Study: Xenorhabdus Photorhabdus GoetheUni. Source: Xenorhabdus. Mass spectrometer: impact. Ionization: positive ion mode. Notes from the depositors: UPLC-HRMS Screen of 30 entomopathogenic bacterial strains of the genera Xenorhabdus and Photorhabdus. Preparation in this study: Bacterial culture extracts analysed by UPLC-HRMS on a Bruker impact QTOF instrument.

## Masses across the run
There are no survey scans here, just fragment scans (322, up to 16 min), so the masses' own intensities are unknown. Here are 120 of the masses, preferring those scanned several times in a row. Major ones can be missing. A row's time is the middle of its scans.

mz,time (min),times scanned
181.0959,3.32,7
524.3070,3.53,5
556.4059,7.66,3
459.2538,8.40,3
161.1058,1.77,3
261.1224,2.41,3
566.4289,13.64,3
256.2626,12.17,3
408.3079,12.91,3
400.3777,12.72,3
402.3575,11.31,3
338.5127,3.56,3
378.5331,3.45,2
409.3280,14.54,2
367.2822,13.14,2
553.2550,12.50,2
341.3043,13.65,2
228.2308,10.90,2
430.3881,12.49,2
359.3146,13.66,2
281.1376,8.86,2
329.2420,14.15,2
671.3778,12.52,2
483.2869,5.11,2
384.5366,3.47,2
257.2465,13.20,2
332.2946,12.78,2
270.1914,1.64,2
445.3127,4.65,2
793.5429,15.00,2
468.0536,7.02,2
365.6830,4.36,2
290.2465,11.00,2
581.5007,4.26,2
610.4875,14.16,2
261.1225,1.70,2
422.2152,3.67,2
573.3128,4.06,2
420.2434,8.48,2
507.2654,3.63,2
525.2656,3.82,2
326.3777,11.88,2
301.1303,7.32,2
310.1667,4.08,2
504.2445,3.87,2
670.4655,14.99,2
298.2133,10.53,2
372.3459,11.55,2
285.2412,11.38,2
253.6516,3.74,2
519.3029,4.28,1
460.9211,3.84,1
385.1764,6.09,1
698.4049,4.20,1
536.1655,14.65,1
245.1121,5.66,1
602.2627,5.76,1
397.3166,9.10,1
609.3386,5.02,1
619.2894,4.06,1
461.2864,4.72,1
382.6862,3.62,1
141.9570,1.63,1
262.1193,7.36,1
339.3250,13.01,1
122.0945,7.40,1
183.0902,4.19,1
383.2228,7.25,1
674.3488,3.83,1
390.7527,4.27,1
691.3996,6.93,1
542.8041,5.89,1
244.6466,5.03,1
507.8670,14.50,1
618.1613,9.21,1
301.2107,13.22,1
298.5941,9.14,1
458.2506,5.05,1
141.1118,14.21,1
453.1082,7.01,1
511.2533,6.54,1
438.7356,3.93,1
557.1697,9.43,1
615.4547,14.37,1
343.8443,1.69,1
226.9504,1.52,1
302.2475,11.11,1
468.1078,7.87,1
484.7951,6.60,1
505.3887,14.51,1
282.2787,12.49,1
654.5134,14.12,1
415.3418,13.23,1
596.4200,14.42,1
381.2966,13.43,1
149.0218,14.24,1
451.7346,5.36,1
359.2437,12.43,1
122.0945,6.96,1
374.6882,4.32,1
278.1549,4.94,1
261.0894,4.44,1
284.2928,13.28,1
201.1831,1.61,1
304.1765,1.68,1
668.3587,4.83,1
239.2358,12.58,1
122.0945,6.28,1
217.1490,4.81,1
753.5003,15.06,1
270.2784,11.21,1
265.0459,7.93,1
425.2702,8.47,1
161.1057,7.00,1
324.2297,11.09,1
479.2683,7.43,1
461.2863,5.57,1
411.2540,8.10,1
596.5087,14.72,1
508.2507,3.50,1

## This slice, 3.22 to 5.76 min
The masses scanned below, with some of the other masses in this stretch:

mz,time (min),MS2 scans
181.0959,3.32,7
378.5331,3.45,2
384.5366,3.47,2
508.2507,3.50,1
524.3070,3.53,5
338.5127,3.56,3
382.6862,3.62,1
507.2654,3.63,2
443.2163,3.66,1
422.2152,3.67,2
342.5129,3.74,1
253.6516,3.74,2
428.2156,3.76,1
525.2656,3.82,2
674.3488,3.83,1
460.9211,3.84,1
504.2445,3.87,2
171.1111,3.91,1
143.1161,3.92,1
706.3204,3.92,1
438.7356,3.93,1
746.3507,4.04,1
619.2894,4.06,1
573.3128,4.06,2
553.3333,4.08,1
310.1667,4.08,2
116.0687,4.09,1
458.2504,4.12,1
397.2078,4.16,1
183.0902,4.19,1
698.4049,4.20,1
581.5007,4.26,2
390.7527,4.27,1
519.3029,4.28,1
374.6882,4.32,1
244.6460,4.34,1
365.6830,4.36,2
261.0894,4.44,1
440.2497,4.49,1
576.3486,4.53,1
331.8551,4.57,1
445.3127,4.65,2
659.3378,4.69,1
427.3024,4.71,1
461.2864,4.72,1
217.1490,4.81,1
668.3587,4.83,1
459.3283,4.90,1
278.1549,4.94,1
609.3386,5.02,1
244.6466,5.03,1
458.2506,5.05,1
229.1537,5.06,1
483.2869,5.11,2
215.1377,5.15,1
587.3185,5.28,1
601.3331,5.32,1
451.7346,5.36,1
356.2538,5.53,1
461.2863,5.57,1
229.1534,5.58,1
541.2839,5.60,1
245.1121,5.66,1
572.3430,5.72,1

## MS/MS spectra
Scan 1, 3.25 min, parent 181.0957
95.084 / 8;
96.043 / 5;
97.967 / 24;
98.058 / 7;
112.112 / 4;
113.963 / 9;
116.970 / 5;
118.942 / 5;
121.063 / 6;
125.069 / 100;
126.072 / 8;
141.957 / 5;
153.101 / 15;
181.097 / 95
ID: Tentative composition C9H13N2O2+. A better scan would help confirm this.
Peak formulas, by exact mass: m/z 95.084 C7H11+ loss of C2H2N2O2; m/z 96.043 C5H6NO+ loss of C4H7NO; m/z 98.058 C5H8NO+ loss of C4H5NO; m/z 121.063 C8H9O+ loss of CH4N2O; m/z 125.069 C6H9N2O+ loss of C3H4O; m/z 153.101 C8H13N2O+ loss of CO; m/z 181.097 C9H13N2O2+ precursor

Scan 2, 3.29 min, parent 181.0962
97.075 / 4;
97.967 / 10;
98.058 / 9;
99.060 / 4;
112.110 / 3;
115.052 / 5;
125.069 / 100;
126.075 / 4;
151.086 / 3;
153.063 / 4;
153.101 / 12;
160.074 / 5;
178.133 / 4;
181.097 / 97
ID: Tentative composition C9H13N2O2+. A better scan would help confirm this.
Peak formulas, by exact mass: m/z 98.058 C5H8NO+ loss of C4H5NO; m/z 125.069 C6H9N2O+ loss of C3H4O; m/z 153.063 C7H9N2O2+ loss of C2H4; m/z 153.101 C8H13N2O+ loss of CO; m/z 181.097 C9H13N2O2+ precursor

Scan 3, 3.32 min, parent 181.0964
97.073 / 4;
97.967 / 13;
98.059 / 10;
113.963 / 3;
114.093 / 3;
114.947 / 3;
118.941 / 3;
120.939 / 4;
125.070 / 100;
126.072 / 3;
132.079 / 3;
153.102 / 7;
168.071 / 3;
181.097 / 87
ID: Tentative composition C9H13N2O2+. A better scan would help confirm this.
Peak formulas, by exact mass: m/z 98.059 C5H8NO+ loss of C4H5NO; m/z 125.070 C6H9N2O+ loss of C3H4O; m/z 153.102 C8H13N2O+ loss of CO; m/z 181.097 C9H13N2O2+ precursor

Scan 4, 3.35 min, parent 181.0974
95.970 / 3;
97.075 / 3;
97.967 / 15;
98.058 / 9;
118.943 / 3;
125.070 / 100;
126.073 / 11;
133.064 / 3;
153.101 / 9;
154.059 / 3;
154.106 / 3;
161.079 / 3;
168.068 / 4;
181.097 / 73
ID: Tentative composition C9H13N2O2+. A better scan would help confirm this.
Peak formulas, by exact mass: m/z 98.058 C5H8NO+ loss of C4H5NO; m/z 125.070 C6H9N2O+ loss of C3H4O; m/z 153.101 C8H13N2O+ loss of CO; m/z 181.097 C9H13N2O2+ precursor

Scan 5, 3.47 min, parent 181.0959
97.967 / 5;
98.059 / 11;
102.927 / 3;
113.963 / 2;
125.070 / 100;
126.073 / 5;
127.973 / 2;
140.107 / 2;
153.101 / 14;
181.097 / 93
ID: Tentative composition C9H13N2O2+. A better scan would help confirm this.
Peak formulas, by exact mass: m/z 98.059 C5H8NO+ loss of C4H5NO; m/z 125.070 C6H9N2O+ loss of C3H4O; m/z 153.101 C8H13N2O+ loss of CO; m/z 181.097 C9H13N2O2+ precursor

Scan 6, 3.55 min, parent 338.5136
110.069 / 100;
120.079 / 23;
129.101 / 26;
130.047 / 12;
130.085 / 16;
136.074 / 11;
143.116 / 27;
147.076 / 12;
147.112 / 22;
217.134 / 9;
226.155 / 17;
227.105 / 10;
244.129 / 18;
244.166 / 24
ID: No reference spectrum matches. No formula scored well.

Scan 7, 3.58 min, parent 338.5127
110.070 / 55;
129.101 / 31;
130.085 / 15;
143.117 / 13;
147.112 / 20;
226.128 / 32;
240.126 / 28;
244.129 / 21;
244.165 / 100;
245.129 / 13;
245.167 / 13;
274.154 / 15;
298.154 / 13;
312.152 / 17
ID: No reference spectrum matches. No formula scored well.

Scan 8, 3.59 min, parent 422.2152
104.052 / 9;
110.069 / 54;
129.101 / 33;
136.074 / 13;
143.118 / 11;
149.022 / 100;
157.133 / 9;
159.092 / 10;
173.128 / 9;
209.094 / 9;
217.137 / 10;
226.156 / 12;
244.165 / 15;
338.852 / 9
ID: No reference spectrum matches. No formula scored well. Low-mass fragments fit 143.118 C7H15N2O+.

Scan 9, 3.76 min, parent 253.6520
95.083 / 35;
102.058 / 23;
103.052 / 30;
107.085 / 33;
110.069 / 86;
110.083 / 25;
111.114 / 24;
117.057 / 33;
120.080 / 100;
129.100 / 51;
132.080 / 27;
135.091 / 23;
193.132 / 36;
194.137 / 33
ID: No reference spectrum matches. No formula scored well.

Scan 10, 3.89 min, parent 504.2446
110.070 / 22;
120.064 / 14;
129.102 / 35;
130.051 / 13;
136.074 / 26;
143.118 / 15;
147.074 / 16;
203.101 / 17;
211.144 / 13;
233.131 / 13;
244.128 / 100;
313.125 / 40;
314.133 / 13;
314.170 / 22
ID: Ion C24H34N5O7+, likely [M+H]+ of C24H33N5O7; structure open. Likely class: Polypeptides. A better scan would help confirm this.
Peak formulas, by exact mass: m/z 110.070 C5H8N3+; m/z 120.064 C4H10NO3+; m/z 129.102 C6H13N2O+; m/z 136.074 C8H10NO+; m/z 143.118 C7H15N2O+; m/z 147.074 C5H11N2O3+; m/z 203.101 C8H15N2O4+; m/z 233.131 C18H17+
Candidates for C24H33N5O7 [M+H]+, with the chance of each: NC(=O)CCC(NC(=O)C1CCCN1C(=O)C(Cc1ccc(O)cc1)NC(=O)C1CCCN1)C(=O)O (in silico): 17%; something else: 83%

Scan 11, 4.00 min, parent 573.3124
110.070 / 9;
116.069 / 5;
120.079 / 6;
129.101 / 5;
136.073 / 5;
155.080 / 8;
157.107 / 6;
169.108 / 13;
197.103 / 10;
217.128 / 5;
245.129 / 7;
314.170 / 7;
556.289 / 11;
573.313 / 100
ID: Ion C27H41N8O6+, likely [M+H]+ of C27H40N8O6; structure open.
Peak formulas, by exact mass: m/z 110.070 C5H8N3+; m/z 116.069 C5H10NO2+; m/z 120.079 C8H10N+; m/z 129.101 C6H13N2O+; m/z 136.073 C8H10NO+; m/z 155.080 C7H11N2O2+; m/z 157.107 C6H13N4O+; m/z 169.108 C7H13N4O+; m/z 197.103 C8H13N4O2+; m/z 217.128 C8H17N4O3+; m/z 573.313 C27H41N8O6+ precursor

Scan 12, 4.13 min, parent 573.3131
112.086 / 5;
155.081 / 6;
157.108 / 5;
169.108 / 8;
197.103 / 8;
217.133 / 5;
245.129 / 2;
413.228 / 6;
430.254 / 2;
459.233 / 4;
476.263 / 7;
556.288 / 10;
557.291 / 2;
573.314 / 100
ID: Tentatively NC(N)=NCCCC(N)C(=O)NCC(=O)N1CCCC1C(=O)NC(Cc1ccccc1)C(=O)N1CCCC1C(=O)O or a related isomer (C27H40N8O6, [M+H]+). Likely class: Polypeptides.
Peak formulas, by exact mass: m/z 112.086 C5H10N3+; m/z 155.081 C7H11N2O2+; m/z 157.108 C6H13N4O+; m/z 217.133 C13H17N2O+; m/z 459.233 C22H31N6O5+; m/z 556.288 C27H38N7O6+ loss of NH3; m/z 573.314 C27H41N8O6+ precursor
Candidates for C27H40N8O6 [M+H]+, with the chance of each: NC(N)=NCCCC(N)C(=O)NCC(=O)N1CCCC1C(=O)NC(Cc1ccccc1)C(=O)N1CCCC1C(=O)O: 13%; something else: 87%

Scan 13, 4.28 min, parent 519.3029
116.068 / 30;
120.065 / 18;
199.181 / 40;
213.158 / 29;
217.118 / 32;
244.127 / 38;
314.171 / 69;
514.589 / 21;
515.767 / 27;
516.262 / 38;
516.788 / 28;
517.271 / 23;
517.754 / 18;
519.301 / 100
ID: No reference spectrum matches. No formula scored well. Low-mass fragments fit 116.068 C5H10NO2+.

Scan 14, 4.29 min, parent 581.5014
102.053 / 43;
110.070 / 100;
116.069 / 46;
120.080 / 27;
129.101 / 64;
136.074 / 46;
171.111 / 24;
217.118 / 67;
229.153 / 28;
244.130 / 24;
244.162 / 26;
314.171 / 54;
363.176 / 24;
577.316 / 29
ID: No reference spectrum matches. No formula scored well. Low-mass fragments fit 120.080 C8H10N+, 116.069 C5H10NO2+, 102.053 C4H8NO2+.

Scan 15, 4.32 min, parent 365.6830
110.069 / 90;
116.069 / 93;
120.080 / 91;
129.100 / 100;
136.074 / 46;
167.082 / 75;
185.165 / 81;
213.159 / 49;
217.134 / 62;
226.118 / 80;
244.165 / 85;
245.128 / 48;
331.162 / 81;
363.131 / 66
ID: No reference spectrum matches. No formula scored well. Low-mass fragments fit 116.069 C5H10NO2+.

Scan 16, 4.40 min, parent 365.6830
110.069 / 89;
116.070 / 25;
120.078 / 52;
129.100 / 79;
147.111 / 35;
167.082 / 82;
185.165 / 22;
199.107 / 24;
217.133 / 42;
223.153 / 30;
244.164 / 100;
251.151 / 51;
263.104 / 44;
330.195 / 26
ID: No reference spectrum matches. No formula scored well. Low-mass fragments fit 116.070 C5H10NO2+.

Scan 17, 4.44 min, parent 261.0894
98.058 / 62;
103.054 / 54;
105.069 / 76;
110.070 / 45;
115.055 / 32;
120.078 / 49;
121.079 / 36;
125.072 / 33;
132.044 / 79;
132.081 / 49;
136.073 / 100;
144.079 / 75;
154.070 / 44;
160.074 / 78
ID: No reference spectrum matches. No formula scored well. Low-mass fragments fit 103.054 C8H7+.

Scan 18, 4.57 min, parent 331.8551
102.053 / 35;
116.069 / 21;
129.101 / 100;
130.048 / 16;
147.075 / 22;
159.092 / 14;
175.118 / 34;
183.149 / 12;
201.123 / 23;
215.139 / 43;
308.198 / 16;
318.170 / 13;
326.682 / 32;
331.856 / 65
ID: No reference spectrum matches. No formula scored well. Low-mass fragments fit 116.069 C5H10NO2+, 102.053 C4H8NO2+.

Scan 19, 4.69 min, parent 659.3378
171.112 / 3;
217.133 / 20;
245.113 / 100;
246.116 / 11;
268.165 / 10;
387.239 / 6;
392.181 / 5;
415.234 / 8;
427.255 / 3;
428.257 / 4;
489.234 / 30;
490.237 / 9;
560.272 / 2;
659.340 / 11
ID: Likely CC(NC(=O)C(N)C(C)C)C(=O)N1CCCC1C(=O)NC(Cc1ccccc1)C(=O)N1CCCC1C(=O)NC(CCC(=O)O)C(=O)O or a close isomer (C32H46N6O9, [M+H]+). Likely class: Carboxylic acids and derivatives.
Peak formulas, by exact mass: m/z 217.133 C13H17N2O+; m/z 659.340 C32H47N6O9+ precursor

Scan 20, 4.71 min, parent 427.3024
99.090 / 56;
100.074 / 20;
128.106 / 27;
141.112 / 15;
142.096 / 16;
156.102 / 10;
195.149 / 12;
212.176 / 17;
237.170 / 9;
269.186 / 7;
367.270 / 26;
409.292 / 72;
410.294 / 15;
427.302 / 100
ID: Composition C20H39N6O4+; not identified further. Likely class: Carboxylic acids and derivatives.
Peak formulas, by exact mass: m/z 99.090 C5H11N2+; m/z 100.074 C5H10NO+; m/z 128.106 C7H14NO+; m/z 141.112 C6H13N4+; m/z 142.096 C6H12N3O+; m/z 156.102 C8H14NO2+; m/z 195.149 C11H19N2O+; m/z 237.170 C12H21N4O+; m/z 367.270 C19H35N4O3+ loss of CH4N2O; m/z 409.292 C20H37N6O3+ loss of H2O; m/z 427.302 C20H39N6O4+ precursor

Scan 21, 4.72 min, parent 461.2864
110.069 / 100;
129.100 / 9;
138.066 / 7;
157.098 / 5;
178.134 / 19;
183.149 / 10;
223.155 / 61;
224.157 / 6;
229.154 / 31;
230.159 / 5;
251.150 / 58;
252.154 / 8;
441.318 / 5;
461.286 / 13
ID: Tentative composition C23H37N6O4+.
Peak formulas, by exact mass: m/z 110.069 C5H8N3+; m/z 129.100 C6H13N2O+; m/z 138.066 C6H8N3O+; m/z 183.149 C10H19N2O+; m/z 461.286 C23H37N6O4+ precursor

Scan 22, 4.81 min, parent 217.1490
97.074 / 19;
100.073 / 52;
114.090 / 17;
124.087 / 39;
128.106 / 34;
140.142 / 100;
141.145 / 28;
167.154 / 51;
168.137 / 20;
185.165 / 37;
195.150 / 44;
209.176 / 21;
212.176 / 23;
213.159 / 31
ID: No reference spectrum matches. No formula scored well. Low-mass fragments fit 140.142 C9H18N+.

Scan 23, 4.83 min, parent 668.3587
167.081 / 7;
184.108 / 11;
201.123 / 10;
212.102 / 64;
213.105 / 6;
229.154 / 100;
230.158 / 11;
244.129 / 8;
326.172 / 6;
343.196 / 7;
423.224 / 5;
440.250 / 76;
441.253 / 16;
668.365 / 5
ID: Ion C30H50N7O10+, likely [M+H]+ of C30H49N7O10; structure open.
Peak formulas, by exact mass: m/z 167.081 C8H11N2O2+; m/z 201.123 C9H17N2O3+; m/z 423.224 C20H31N4O6+

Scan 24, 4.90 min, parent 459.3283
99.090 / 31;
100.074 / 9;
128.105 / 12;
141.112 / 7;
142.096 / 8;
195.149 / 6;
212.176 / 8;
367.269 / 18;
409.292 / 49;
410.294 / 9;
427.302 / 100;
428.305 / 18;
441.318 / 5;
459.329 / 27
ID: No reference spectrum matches. Candidate ion formulas, none certain: C21H43N6O5+ 0.11. Mass differences fit CH4O to 427.302. Low-mass fragments fit 99.090 C5H11N2+.

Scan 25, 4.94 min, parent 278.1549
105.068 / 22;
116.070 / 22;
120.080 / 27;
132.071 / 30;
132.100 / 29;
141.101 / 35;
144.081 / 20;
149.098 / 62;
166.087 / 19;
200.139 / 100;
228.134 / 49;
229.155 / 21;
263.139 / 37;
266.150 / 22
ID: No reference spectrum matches. No formula scored well. Low-mass fragments fit 120.080 C8H10N+, 116.070 C5H10NO2+.

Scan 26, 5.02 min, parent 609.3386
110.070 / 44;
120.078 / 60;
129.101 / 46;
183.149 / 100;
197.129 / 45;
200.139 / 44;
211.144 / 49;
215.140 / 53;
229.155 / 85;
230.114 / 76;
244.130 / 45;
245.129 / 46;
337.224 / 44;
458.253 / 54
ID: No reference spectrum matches. No formula scored well.

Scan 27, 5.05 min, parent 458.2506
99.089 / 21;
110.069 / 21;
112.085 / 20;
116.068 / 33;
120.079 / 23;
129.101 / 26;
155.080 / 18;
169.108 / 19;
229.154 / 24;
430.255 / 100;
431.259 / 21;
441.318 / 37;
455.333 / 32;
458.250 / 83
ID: Tentative composition C22H32N7O4+. A better scan would help confirm this.
Peak formulas, by exact mass: m/z 99.089 C5H11N2+; m/z 110.069 C5H8N3+; m/z 112.085 C5H10N3+; m/z 120.079 C8H10N+; m/z 129.101 C6H13N2O+; m/z 155.080 C7H11N2O2+; m/z 169.108 C7H13N4O+; m/z 430.255 C21H32N7O3+ loss of CO; m/z 458.250 C22H32N7O4+ precursor

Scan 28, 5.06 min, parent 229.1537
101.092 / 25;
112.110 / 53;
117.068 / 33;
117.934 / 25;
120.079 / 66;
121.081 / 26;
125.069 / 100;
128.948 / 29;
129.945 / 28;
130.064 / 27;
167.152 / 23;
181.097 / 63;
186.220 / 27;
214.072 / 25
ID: Tentative composition C11H21N2O3+. Possibly formed in the source.

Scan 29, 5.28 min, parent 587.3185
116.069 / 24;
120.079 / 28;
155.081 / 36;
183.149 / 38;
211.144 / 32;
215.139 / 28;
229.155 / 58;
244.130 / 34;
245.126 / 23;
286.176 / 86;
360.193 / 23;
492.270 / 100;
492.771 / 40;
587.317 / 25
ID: Ion C29H43N6O7+, likely [M+H]+ of C29H42N6O7; structure open. Likely class: Polypeptides. A better scan would help confirm this.
Peak formulas, by exact mass: m/z 116.069 C5H10NO2+; m/z 120.079 C8H10N+; m/z 155.081 C7H11N2O2+; m/z 183.149 C10H19N2O+; m/z 245.126 C14H17N2O2+; m/z 360.193 C24H26NO2+; m/z 492.270 C25H38N3O7+ loss of C4H5N3; m/z 587.317 C29H43N6O7+ precursor
Candidates for C29H42N6O7 [M+H]+, with the chance of each: CC(C)CC(NC(=O)C1CCCN1C(=O)C(Cc1ccccc1)NC(=O)C1CCCN1C(=O)CN)C(=O)NCC(=O)O (in silico): 10%; CCC(C)C(NC(=O)C1CCCN1C(=O)C(Cc1ccccc1)NC(=O)C1CCCN1C(=O)CN)C(=O)NCC(=O)O (in silico): 5%; something else: 85%

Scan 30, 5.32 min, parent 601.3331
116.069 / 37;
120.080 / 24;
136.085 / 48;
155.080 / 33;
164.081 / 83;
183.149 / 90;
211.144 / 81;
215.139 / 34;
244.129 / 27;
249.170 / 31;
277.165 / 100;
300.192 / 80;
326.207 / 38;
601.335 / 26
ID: Ion C30H45N6O7+, likely [M+H]+ of C30H44N6O7; structure open. Likely class: Polypeptides. A better scan would help confirm this.
Peak formulas, by exact mass: m/z 116.069 C5H10NO2+; m/z 120.080 C8H10N+; m/z 136.085 C7H10N3+; m/z 155.080 C7H11N2O2+; m/z 183.149 C10H19N2O+; m/z 601.335 C30H45N6O7+ precursor

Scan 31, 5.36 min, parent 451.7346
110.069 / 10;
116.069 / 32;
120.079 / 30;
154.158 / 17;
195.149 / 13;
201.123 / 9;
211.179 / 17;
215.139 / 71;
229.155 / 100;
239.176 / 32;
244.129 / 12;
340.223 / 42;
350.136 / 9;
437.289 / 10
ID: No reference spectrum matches. No formula scored well. Low-mass fragments fit 154.158 C10H20N+, 116.069 C5H10NO2+.

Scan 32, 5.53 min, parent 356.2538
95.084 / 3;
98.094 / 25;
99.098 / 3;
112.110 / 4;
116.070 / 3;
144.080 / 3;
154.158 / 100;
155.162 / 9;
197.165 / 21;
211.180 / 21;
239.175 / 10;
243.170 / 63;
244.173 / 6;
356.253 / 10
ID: Ion C18H34N3O4+, likely [M+H]+ of C18H33N3O4; structure open. Likely class: Carboxylic acids and derivatives.
Peak formulas, by exact mass: m/z 98.094 C6H12N+; m/z 112.110 C7H14N+; m/z 154.158 C10H20N+; m/z 197.165 C11H21N2O+; m/z 211.180 C12H23N2O+; m/z 239.175 C13H23N2O2+; m/z 356.253 C18H34N3O4+ precursor

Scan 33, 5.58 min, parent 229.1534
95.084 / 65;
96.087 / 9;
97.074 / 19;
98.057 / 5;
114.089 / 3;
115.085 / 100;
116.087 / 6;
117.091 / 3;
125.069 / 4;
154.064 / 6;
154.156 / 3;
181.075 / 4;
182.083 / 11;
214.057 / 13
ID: Tentative composition C11H21N2O3+.
Peak formulas, by exact mass: m/z 95.084 C7H11+; m/z 97.074 C5H9N2+; m/z 115.085 C5H11N2O+; m/z 125.069 C6H9N2O+

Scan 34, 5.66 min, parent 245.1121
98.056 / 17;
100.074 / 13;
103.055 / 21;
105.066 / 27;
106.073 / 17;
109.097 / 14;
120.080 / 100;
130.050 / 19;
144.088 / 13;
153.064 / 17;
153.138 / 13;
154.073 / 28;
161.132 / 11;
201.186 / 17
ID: Tentative composition C10H17N2O5+. This spectrum alone may not be enough to confirm it.
Peak formulas, by exact mass: m/z 100.074 C5H10NO+; m/z 103.055 C8H7+; m/z 105.066 C3H9N2O2+; m/z 120.080 C8H10N+; m/z 130.050 C5H8NO3+; m/z 153.064 C7H9N2O2+ loss of C3H8O3

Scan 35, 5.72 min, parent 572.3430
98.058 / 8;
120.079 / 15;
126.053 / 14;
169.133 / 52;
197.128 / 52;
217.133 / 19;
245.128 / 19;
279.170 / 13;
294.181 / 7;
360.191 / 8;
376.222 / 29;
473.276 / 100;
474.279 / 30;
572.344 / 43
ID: Tentatively CC(C)CC(NC(=O)C(Cc1ccccc1)NC(=O)C1CCCN1C(=O)C1CCCN1C(=O)C(N)C(C)C)C(=O)O or a related isomer (C30H45N5O6, [M+H]+). Likely class: Polypeptides.
Peak formulas, by exact mass: m/z 98.058 C5H8NO+; m/z 120.079 C8H10N+; m/z 126.053 C6H8NO2+; m/z 169.133 C9H17N2O+; m/z 197.128 C10H17N2O2+; m/z 217.133 C13H17N2O+; m/z 360.191 C19H26N3O4+; m/z 473.276 C25H37N4O5+ loss of C5H9NO; m/z 572.344 C30H46N5O6+ precursor

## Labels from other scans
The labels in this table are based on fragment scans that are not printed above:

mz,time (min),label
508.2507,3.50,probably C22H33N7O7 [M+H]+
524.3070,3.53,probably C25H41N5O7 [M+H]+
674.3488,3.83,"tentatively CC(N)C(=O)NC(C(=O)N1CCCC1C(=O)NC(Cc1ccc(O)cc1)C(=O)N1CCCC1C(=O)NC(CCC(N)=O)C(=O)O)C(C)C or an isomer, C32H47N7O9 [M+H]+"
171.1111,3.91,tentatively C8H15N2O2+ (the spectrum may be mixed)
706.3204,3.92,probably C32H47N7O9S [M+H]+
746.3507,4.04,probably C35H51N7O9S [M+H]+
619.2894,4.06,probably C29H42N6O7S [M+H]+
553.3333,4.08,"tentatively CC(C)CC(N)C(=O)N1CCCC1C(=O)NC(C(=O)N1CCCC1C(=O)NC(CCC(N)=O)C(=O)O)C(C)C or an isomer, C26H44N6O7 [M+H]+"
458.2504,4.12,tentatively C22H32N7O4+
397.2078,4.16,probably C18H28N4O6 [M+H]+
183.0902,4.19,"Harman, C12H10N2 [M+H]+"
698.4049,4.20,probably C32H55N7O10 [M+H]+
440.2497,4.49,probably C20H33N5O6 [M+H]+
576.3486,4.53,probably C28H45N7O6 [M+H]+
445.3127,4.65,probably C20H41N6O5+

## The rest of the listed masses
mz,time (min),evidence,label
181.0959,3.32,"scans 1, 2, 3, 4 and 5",tentatively C9H13N2O2+
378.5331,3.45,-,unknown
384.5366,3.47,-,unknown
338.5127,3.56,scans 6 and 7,unknown
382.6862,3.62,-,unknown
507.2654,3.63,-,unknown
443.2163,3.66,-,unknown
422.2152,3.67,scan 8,unknown
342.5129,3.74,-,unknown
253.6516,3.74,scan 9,unknown
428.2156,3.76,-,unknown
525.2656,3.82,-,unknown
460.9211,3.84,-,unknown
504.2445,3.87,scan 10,probably C24H33N5O7 [M+H]+
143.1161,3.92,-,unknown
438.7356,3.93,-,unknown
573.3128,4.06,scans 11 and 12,"tentatively NC(N)=NCCCC(N)C(=O)NCC(=O)N1CCCC1C(=O)NC(Cc1ccccc1)C(=O)N1CCCC1C(=O)O or an isomer, C27H40N8O6 [M+H]+"
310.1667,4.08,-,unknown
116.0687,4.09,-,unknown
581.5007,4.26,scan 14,unknown
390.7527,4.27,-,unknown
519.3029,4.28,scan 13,unknown
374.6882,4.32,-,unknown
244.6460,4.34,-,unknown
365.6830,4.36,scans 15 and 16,unknown
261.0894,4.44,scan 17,unknown
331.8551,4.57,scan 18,unknown
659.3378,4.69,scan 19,"likely CC(NC(=O)C(N)C(C)C)C(=O)N1CCCC1C(=O)NC(Cc1ccccc1)C(=O)N1CCCC1C(=O)NC(CCC(=O)O)C(=O)O or an isomer, C32H46N6O9 [M+H]+"
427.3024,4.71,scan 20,C20H39N6O4+
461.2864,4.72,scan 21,tentatively C23H37N6O4+
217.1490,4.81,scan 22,unknown
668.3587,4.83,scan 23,probably C30H49N7O10 [M+H]+
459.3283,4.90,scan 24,unknown
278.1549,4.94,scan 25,unknown
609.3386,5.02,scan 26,unknown
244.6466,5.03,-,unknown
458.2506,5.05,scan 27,tentatively C22H32N7O4+
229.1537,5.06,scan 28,tentatively C11H21N2O3+
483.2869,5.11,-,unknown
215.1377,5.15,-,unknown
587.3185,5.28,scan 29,probably C29H42N6O7 [M+H]+
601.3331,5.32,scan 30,probably C30H44N6O7 [M+H]+
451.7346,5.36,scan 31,unknown
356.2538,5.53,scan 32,probably C18H33N3O4 [M+H]+
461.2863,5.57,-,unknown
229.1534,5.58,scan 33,tentatively C11H21N2O3+
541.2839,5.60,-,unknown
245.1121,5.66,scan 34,tentatively C10H17N2O5+
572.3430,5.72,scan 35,"tentatively CC(C)CC(NC(=O)C(Cc1ccccc1)NC(=O)C1CCCN1C(=O)C1CCCN1C(=O)C(N)C(C)C)C(=O)O or an isomer, C30H45N5O6 [M+H]+"